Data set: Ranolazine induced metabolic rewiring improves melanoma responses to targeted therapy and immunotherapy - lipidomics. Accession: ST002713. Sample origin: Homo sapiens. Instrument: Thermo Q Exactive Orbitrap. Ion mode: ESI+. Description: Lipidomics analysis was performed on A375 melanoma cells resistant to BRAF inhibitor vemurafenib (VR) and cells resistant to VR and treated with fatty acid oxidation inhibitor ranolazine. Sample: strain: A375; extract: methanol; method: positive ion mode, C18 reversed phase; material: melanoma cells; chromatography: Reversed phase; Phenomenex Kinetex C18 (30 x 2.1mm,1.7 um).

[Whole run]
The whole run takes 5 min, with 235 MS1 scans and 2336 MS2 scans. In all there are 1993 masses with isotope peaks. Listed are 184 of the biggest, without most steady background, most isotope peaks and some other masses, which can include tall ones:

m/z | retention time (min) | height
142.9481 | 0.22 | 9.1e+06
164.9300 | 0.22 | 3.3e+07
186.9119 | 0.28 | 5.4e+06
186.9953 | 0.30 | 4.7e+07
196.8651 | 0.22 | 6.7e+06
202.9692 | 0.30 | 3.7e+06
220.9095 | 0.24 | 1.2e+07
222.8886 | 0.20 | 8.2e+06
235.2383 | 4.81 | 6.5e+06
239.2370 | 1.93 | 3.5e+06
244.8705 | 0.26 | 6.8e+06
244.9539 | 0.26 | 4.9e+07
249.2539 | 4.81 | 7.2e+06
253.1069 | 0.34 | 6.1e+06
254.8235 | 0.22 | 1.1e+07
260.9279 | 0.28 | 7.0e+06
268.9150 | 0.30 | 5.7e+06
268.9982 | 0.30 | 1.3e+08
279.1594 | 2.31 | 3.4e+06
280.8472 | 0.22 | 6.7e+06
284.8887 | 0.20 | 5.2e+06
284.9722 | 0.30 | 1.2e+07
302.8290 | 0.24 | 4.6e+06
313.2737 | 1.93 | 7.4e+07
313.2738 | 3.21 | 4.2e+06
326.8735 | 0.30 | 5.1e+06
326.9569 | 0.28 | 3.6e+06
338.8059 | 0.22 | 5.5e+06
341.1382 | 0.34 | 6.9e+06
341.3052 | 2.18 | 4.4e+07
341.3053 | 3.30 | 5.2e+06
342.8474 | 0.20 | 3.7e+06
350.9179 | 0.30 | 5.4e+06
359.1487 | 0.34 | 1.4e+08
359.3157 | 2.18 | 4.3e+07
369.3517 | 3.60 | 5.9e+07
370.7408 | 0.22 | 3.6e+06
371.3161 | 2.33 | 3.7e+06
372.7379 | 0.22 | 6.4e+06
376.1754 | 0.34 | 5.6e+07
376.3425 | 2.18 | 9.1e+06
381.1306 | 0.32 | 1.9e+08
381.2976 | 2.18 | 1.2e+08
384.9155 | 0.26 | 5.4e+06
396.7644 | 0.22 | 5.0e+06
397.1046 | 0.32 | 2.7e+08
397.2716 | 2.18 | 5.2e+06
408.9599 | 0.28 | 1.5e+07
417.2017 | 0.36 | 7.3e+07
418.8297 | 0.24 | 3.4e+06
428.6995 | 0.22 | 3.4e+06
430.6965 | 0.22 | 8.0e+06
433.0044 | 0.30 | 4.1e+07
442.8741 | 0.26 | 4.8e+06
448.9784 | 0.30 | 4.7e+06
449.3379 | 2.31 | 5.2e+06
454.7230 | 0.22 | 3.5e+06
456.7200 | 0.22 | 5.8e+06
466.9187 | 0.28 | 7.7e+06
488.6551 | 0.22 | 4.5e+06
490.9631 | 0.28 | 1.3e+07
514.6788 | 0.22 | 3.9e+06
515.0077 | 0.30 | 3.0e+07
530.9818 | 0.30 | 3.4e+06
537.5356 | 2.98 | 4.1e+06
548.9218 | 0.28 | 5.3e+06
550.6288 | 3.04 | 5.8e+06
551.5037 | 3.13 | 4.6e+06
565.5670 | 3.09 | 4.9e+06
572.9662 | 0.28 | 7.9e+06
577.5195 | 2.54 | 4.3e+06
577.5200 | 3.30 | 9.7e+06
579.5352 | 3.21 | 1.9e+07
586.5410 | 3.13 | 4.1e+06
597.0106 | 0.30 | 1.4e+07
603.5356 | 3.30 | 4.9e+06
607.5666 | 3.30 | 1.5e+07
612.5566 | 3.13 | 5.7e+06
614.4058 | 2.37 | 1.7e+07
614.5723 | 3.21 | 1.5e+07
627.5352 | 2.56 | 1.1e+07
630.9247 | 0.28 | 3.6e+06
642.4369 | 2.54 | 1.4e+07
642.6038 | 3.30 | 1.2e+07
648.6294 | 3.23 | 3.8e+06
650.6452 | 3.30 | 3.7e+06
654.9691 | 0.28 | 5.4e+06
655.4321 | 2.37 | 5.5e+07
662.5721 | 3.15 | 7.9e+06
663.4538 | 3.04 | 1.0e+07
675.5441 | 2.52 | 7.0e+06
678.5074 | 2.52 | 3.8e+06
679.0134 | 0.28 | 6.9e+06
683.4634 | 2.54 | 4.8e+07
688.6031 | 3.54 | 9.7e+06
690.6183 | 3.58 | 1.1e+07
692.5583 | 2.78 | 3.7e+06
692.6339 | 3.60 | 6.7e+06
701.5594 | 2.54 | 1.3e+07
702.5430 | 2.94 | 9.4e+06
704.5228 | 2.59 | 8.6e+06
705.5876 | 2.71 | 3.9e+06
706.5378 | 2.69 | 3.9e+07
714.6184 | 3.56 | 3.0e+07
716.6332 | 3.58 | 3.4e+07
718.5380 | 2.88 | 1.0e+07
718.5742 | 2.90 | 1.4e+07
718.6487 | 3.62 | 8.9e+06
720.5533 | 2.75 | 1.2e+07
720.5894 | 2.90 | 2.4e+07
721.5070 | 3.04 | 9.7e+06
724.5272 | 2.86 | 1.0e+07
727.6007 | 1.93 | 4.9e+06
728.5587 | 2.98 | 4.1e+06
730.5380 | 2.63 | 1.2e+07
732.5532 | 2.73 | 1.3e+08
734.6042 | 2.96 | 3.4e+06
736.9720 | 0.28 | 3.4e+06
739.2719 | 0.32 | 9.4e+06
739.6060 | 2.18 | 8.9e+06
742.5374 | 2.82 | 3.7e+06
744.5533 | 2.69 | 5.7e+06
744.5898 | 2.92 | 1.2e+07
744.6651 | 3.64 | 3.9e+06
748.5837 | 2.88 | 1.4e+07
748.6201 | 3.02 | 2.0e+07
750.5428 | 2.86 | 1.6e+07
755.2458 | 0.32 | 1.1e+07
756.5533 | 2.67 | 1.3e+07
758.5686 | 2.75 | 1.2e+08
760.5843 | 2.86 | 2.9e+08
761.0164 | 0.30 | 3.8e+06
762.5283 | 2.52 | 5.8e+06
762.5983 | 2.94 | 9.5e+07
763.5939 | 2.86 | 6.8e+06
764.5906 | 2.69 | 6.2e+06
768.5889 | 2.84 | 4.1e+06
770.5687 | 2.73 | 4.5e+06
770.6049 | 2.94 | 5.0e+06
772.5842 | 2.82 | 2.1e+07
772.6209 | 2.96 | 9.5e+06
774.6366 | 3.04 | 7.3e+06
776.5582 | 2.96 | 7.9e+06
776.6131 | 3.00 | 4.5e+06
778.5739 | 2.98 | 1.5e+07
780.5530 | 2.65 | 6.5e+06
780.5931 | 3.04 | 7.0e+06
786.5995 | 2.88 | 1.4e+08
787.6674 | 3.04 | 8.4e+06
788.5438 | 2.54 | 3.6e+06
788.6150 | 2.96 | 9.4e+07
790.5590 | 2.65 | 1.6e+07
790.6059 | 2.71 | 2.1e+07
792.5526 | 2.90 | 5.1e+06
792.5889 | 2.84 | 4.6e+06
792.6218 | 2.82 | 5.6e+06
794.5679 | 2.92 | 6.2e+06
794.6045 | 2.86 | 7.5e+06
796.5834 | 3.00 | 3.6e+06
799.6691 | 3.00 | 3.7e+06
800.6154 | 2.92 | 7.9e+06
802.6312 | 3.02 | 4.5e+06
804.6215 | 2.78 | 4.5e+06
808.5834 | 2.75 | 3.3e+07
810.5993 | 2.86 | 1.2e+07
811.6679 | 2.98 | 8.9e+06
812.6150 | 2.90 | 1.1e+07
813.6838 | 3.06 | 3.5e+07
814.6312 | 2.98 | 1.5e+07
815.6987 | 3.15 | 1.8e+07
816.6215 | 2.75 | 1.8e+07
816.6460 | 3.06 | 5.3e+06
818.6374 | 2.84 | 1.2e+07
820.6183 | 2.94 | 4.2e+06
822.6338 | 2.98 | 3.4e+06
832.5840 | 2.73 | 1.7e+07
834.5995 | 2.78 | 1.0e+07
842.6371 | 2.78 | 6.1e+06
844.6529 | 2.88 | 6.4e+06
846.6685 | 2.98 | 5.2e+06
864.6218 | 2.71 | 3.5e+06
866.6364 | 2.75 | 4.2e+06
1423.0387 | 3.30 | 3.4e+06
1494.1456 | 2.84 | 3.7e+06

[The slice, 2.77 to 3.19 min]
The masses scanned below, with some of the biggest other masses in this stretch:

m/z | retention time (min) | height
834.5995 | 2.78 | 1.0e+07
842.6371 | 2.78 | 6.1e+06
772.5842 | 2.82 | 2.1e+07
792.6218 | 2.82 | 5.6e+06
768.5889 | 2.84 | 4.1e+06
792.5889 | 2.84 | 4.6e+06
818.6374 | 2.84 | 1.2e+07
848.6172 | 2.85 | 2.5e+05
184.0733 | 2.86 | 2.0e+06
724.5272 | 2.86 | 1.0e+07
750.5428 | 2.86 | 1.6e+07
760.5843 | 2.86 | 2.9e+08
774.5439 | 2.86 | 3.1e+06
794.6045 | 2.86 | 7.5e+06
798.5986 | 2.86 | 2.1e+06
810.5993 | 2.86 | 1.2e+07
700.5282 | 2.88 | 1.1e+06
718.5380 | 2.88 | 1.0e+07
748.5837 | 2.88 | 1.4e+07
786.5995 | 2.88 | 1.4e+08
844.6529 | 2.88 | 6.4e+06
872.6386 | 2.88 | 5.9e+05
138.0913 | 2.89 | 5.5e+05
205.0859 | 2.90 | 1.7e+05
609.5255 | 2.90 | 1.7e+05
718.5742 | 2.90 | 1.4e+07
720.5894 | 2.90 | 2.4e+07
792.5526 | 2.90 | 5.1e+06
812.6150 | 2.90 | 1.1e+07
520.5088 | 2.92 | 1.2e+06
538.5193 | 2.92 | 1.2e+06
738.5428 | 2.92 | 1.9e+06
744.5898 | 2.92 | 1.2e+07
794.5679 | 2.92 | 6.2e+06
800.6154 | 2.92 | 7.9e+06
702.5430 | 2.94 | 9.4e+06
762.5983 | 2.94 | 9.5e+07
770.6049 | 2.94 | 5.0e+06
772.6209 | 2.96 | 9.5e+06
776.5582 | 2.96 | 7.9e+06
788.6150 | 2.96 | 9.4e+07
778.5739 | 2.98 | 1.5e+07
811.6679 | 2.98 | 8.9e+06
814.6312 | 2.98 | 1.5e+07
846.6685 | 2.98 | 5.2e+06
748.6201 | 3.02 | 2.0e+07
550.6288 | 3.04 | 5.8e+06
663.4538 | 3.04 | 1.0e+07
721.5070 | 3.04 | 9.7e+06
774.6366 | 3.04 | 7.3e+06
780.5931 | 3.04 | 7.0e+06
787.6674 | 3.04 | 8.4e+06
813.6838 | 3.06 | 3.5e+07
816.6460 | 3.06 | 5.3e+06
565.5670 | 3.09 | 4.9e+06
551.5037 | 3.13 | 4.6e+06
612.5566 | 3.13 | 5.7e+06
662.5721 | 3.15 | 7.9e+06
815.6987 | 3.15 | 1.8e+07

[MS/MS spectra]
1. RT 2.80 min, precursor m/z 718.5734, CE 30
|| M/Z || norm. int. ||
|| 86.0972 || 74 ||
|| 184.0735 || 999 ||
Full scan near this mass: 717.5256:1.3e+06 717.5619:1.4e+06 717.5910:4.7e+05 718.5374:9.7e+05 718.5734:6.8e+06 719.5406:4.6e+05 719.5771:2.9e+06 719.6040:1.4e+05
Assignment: [M+H]+ of PC O-32:1, C40H80NO7P (rule-based lipid annotation).
Peak formulas, by exact mass:
  86.0972 C5H12N+
  184.0735 C5H15NO4P+

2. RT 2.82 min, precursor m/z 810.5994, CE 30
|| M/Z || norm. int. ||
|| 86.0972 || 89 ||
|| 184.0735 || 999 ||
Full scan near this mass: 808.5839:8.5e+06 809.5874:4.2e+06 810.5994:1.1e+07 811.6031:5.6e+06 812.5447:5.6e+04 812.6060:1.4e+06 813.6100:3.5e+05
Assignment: Level 3: PC 38:4 | C46H84NO8P | [M+H]+.
Peak formulas, by exact mass:
  86.0972 C5H12N+
  184.0735 C5H15NO4P+

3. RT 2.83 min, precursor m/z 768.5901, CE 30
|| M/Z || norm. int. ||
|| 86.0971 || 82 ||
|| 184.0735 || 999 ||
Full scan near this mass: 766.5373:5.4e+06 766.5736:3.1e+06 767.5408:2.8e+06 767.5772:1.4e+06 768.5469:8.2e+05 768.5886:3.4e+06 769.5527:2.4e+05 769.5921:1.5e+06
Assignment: Lipid: PC O-36:4 (C44H82NO7P, [M+H]+).
Peak formulas, by exact mass:
  86.0971 C5H12N+
  184.0735 C5H15NO4P+

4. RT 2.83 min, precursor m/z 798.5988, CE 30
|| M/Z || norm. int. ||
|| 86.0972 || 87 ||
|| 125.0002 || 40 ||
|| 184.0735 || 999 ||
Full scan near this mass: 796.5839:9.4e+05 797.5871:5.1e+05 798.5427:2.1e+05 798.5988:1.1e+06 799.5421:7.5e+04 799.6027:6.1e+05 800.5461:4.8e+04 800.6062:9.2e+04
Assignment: Best ion formula, uncertain: C45H85NO8P+. Confidence 0.89.
Peak formulas, by exact mass:
  86.0972 C5H12N+
  125.0002 C2H6O4P+
  184.0735 C5H15NO4P+

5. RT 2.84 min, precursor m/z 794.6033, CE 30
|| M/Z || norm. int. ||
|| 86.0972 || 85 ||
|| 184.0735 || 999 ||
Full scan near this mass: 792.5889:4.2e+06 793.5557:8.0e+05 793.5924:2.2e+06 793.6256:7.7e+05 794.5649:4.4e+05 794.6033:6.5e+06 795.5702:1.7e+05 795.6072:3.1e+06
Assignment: ether phosphatidylcholine; PC O-38:5; C46H84NO7P; [M+H]+.
Peak formulas, by exact mass:
  86.0972 C5H12N+
  184.0735 C5H15NO4P+

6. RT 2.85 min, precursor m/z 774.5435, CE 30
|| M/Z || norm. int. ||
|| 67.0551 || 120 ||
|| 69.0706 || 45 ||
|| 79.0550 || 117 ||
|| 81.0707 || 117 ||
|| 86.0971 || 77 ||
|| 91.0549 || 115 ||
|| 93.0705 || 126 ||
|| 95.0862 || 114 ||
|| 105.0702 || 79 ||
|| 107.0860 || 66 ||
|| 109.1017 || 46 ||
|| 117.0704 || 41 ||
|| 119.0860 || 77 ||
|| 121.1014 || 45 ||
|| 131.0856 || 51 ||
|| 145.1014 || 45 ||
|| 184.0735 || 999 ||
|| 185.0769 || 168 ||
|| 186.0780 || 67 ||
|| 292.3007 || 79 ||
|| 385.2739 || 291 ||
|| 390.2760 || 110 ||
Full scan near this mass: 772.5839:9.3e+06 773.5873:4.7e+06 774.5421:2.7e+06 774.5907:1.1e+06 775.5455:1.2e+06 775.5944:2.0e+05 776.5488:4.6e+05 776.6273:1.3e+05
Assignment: The ion is C45H77NO7P+. Confidence 0.99.
Peak formulas, by exact mass:
  67.0551 C5H7+
  69.0706 C5H9+
  79.0550 C6H7+
  81.0707 C6H9+
  86.0971 C5H12N+
  91.0549 C7H7+
  93.0705 C7H9+
  95.0862 C7H11+
  105.0702 C8H9+
  107.0860 C8H11+
  109.1017 C8H13+
  117.0704 C9H9+
  119.0860 C9H11+
  121.1014 C9H13+
  131.0856 C10H11+
  145.1014 C11H13+
  184.0735 C5H15NO4P+
  292.3007 C20H38N+
  385.2739 C18H42O6P+

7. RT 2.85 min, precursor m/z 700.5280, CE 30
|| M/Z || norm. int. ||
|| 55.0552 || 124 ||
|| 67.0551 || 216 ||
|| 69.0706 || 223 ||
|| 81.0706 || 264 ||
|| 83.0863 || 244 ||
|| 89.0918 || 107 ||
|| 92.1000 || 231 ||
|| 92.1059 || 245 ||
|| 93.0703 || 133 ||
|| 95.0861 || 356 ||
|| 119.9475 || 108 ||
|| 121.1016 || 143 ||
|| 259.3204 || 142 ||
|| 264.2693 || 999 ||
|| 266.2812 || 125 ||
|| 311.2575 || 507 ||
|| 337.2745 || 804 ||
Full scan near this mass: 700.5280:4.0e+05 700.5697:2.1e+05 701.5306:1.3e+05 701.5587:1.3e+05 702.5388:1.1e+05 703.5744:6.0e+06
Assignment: The ion is C39H75NO7P+. Confidence 0.95. Likely class: Glycerophospholipids.
Peak formulas, by exact mass:
  55.0552 C4H7+
  67.0551 C5H7+
  69.0706 C5H9+
  81.0706 C6H9+
  83.0863 C6H11+
  93.0703 C7H9+
  95.0861 C7H11+
  121.1016 C9H13+
  264.2693 C18H34N+
  337.2745 C21H37O3+

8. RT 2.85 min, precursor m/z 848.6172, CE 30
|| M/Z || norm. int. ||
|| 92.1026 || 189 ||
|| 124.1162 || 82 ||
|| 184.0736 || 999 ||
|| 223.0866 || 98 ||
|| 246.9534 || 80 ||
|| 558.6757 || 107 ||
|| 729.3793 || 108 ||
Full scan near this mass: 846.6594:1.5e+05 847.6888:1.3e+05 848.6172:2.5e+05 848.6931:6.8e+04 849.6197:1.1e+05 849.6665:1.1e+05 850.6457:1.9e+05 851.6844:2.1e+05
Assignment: Best ion formula, uncertain: C49H87NO8P+. Confidence 0.82.
Peak formulas, by exact mass:
  184.0736 C5H15NO4P+

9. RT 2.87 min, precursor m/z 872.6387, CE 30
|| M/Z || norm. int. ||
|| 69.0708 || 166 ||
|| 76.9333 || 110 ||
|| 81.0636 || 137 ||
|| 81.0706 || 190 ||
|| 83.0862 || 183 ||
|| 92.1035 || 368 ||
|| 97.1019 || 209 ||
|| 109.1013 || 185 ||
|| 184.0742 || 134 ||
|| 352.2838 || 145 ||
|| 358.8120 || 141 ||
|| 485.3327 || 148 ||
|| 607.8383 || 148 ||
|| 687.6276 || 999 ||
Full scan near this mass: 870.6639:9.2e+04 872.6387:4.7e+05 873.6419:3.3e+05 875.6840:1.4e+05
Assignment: The ion is C48H91NO10P+.

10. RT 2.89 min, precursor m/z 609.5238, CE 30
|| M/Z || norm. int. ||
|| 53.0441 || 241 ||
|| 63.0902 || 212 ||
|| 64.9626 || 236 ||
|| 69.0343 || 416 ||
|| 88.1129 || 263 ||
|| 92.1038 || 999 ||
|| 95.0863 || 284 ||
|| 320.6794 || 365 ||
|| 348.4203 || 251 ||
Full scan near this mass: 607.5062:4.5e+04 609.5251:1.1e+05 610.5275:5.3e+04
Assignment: Low-mass fragments fit 95.0863 C7H11+, 88.1129 C5H14N+, 69.0343 C4H5O+.

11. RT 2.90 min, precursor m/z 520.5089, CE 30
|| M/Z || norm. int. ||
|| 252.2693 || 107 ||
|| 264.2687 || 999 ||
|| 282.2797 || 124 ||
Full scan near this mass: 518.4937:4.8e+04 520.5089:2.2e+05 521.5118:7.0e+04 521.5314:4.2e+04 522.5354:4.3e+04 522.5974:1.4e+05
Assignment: The fragments point to ceramide: Cer 18:1;O2/16:0, C34H67NO3, [M+H-H2O]+.
Peak formulas, by exact mass:
  252.2693 C17H34N+
  282.2797 C18H36NO+

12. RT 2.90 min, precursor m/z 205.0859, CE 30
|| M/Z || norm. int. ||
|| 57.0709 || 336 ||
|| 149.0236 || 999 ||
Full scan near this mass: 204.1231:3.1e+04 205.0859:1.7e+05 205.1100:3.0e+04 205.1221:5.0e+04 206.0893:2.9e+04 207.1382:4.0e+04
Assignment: The ion is C12H13O3+. Confidence 0.95. Likely class: Benzene and substituted derivatives.
Peak formulas, by exact mass:
  57.0709 C4H9+
  149.0236 C8H5O3+

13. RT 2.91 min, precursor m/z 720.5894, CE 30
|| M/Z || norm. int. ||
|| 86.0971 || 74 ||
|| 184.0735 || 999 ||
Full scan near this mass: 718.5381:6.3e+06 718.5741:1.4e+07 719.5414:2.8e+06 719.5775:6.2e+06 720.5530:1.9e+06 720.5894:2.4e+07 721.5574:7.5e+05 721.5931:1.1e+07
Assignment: ether phosphatidylcholine; PC O-32:0; C40H82NO7P; [M+H]+. Only the total of carbons and double bonds is known.
Peak formulas, by exact mass:
  86.0971 C5H12N+
  184.0735 C5H15NO4P+

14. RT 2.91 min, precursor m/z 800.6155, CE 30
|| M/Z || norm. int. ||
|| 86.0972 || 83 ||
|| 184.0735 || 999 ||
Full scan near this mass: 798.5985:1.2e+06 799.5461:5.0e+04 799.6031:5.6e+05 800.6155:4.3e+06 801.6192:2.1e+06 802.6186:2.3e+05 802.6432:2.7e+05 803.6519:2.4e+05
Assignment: The ion is C45H87NO8P+. Confidence 1.00.
Peak formulas, by exact mass:
  86.0972 C5H12N+
  184.0735 C5H15NO4P+

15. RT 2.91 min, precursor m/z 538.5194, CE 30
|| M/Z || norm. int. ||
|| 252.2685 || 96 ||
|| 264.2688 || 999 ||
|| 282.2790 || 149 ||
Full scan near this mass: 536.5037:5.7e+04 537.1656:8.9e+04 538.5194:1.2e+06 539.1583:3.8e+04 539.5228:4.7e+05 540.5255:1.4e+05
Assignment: Cer 18:1;O2/16:0, C34H67NO3, [M+H]+; ceramide by its class-specific fragments.

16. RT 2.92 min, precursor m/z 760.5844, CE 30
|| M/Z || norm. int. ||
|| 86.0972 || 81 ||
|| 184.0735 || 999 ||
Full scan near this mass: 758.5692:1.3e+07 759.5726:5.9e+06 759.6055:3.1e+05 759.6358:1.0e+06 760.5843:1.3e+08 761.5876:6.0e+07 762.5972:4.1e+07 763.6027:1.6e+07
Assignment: Likely formula C42H82NO8P ([M+H]+, ion C42H83NO8P+). Confidence 0.94. Likely class: Glycerophospholipids.
Peak formulas, by exact mass:
  86.0972 C5H12N+
  184.0735 C5H15NO4P+

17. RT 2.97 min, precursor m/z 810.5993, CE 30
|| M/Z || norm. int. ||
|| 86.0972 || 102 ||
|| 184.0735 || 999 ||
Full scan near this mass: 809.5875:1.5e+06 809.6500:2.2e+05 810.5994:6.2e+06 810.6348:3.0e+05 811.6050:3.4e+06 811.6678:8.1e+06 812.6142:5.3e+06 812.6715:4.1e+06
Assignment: Likely formula C46H84NO8P ([M+H]+, ion C46H85NO8P+). Confidence 0.93.
Peak formulas, by exact mass:
  86.0972 C5H12N+
  184.0735 C5H15NO4P+

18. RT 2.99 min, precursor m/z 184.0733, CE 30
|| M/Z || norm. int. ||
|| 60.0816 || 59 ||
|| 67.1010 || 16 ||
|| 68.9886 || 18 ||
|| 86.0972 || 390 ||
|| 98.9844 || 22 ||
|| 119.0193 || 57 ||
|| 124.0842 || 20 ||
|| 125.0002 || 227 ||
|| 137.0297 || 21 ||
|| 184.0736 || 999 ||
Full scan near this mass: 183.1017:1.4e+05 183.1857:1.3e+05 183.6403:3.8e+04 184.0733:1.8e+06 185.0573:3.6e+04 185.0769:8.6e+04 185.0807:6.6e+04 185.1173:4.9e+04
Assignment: The ion is C5H15NO4P+. Possibly formed in the source. Confidence 1.00.
Peak formulas, by exact mass:
  60.0816 C3H10N+
  86.0972 C5H12N+
  98.9844 H4O4P+
  125.0002 C2H6O4P+
  184.0736 C5H15NO4P+ precursor

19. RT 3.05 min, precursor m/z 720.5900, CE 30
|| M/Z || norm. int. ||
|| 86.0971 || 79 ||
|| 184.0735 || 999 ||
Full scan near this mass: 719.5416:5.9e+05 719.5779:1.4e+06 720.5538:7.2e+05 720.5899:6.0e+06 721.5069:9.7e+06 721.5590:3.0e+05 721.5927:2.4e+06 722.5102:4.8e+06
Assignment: [M+H]+ of PC O-32:0, C40H82NO7P (rule-based lipid annotation). Only the total of carbons and double bonds is known.
Peak formulas, by exact mass:
  86.0971 C5H12N+
  184.0735 C5H15NO4P+

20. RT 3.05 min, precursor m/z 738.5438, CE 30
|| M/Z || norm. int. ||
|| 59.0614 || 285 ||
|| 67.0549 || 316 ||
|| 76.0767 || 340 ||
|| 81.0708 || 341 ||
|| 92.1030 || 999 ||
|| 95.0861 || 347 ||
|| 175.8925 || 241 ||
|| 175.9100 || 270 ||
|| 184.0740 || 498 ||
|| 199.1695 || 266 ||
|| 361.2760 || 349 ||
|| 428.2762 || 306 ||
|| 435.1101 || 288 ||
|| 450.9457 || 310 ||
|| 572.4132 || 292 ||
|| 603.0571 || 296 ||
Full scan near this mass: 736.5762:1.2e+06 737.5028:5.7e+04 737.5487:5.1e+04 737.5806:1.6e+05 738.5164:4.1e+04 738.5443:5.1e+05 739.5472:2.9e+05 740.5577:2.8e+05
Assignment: Best ion formula, uncertain: C42H77NO7P+. Some main peaks are unassigned, so the spectrum may be mixed.

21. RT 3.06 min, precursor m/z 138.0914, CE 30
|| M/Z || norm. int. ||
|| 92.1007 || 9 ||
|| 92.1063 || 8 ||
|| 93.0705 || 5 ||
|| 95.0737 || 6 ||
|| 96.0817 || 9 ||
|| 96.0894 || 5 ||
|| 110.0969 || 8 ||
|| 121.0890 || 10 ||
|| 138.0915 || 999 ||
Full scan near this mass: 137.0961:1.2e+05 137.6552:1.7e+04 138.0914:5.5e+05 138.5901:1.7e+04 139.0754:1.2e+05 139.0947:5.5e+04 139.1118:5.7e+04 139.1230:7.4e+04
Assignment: The ion is C8H12NO+. Confidence 0.98.
Peak formulas, by exact mass:
  93.0705 C7H9+
  96.0817 C6H10N+
  110.0969 C7H12N+
  121.0890 C8H11N+•
  138.0915 C8H12NO+ precursor

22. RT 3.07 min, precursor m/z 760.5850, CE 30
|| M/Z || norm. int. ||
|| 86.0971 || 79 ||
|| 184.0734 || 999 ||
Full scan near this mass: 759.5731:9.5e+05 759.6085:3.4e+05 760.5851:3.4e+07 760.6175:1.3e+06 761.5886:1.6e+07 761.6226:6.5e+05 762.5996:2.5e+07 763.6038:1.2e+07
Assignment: Likely formula C42H82NO8P ([M+H]+, ion C42H83NO8P+). Confidence 0.94.
Peak formulas, by exact mass:
  86.0971 C5H12N+
  184.0734 C5H15NO4P+

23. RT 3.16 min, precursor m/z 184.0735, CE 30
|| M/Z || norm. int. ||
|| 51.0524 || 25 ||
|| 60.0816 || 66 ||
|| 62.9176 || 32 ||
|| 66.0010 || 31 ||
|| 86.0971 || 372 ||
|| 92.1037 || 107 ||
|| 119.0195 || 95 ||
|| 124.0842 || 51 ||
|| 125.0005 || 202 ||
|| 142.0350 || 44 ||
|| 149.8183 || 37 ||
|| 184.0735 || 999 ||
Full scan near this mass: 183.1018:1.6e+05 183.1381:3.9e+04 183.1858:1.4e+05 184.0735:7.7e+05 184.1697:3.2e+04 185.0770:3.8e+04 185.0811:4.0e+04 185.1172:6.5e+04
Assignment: The ion is C5H15NO4P+. Possibly formed in the source. Confidence 1.00.
Peak formulas, by exact mass:
  60.0816 C3H10N+
  86.0971 C5H12N+
  125.0005 C2H6O4P+
  184.0735 C5H15NO4P+ precursor

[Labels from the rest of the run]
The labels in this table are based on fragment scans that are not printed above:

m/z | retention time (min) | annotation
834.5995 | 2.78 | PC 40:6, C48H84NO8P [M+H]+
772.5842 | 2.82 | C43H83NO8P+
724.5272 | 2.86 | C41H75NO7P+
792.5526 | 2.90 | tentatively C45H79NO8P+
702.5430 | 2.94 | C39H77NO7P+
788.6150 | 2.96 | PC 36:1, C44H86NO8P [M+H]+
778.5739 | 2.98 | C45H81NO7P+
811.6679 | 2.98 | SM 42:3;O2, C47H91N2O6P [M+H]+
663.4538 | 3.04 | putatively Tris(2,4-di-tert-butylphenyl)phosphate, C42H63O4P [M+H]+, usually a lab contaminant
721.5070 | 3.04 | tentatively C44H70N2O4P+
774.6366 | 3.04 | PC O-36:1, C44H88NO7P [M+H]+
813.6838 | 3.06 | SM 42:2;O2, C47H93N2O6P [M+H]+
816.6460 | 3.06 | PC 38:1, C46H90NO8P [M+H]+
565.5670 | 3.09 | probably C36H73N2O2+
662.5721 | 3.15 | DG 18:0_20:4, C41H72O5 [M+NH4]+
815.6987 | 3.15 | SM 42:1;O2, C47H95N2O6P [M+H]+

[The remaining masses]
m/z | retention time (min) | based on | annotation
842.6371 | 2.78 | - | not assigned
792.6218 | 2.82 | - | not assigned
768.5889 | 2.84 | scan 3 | PC O-36:4, C44H82NO7P [M+H]+
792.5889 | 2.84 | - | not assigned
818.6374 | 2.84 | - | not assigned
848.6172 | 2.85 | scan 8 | tentatively C49H87NO8P+
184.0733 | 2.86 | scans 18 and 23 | C5H15NO4P+
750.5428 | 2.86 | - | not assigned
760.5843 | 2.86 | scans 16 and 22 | probably C42H82NO8P [M+H]+
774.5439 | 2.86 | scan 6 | C45H77NO7P+
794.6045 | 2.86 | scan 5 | PC O-38:5, C46H84NO7P [M+H]+
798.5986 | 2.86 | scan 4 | tentatively C45H85NO8P+
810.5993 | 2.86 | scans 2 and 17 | PC 38:4, C46H84NO8P [M+H]+
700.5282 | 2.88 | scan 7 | C39H75NO7P+
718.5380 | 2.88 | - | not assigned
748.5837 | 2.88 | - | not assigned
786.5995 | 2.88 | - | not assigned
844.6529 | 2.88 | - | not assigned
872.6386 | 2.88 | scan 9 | probably C48H91NO10P+
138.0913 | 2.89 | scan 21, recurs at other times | C8H12NO+ (perhaps background, or a peak's tail)
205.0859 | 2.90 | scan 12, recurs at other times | C12H13O3+ (perhaps background, or a peak's tail)
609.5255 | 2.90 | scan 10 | not assigned
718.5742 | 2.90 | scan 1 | PC O-32:1, C40H80NO7P [M+H]+
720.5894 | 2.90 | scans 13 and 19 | PC O-32:0, C40H82NO7P [M+H]+
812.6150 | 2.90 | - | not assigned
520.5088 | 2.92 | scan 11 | Cer 18:1;O2/16:0, C34H67NO3 [M+H-H2O]+
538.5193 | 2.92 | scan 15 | Cer 18:1;O2/16:0, C34H67NO3 [M+H]+
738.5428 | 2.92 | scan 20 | tentatively C42H77NO7P+ (the spectrum may be mixed)
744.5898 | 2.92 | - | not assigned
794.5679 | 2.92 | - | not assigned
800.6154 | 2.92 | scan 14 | C45H87NO8P+
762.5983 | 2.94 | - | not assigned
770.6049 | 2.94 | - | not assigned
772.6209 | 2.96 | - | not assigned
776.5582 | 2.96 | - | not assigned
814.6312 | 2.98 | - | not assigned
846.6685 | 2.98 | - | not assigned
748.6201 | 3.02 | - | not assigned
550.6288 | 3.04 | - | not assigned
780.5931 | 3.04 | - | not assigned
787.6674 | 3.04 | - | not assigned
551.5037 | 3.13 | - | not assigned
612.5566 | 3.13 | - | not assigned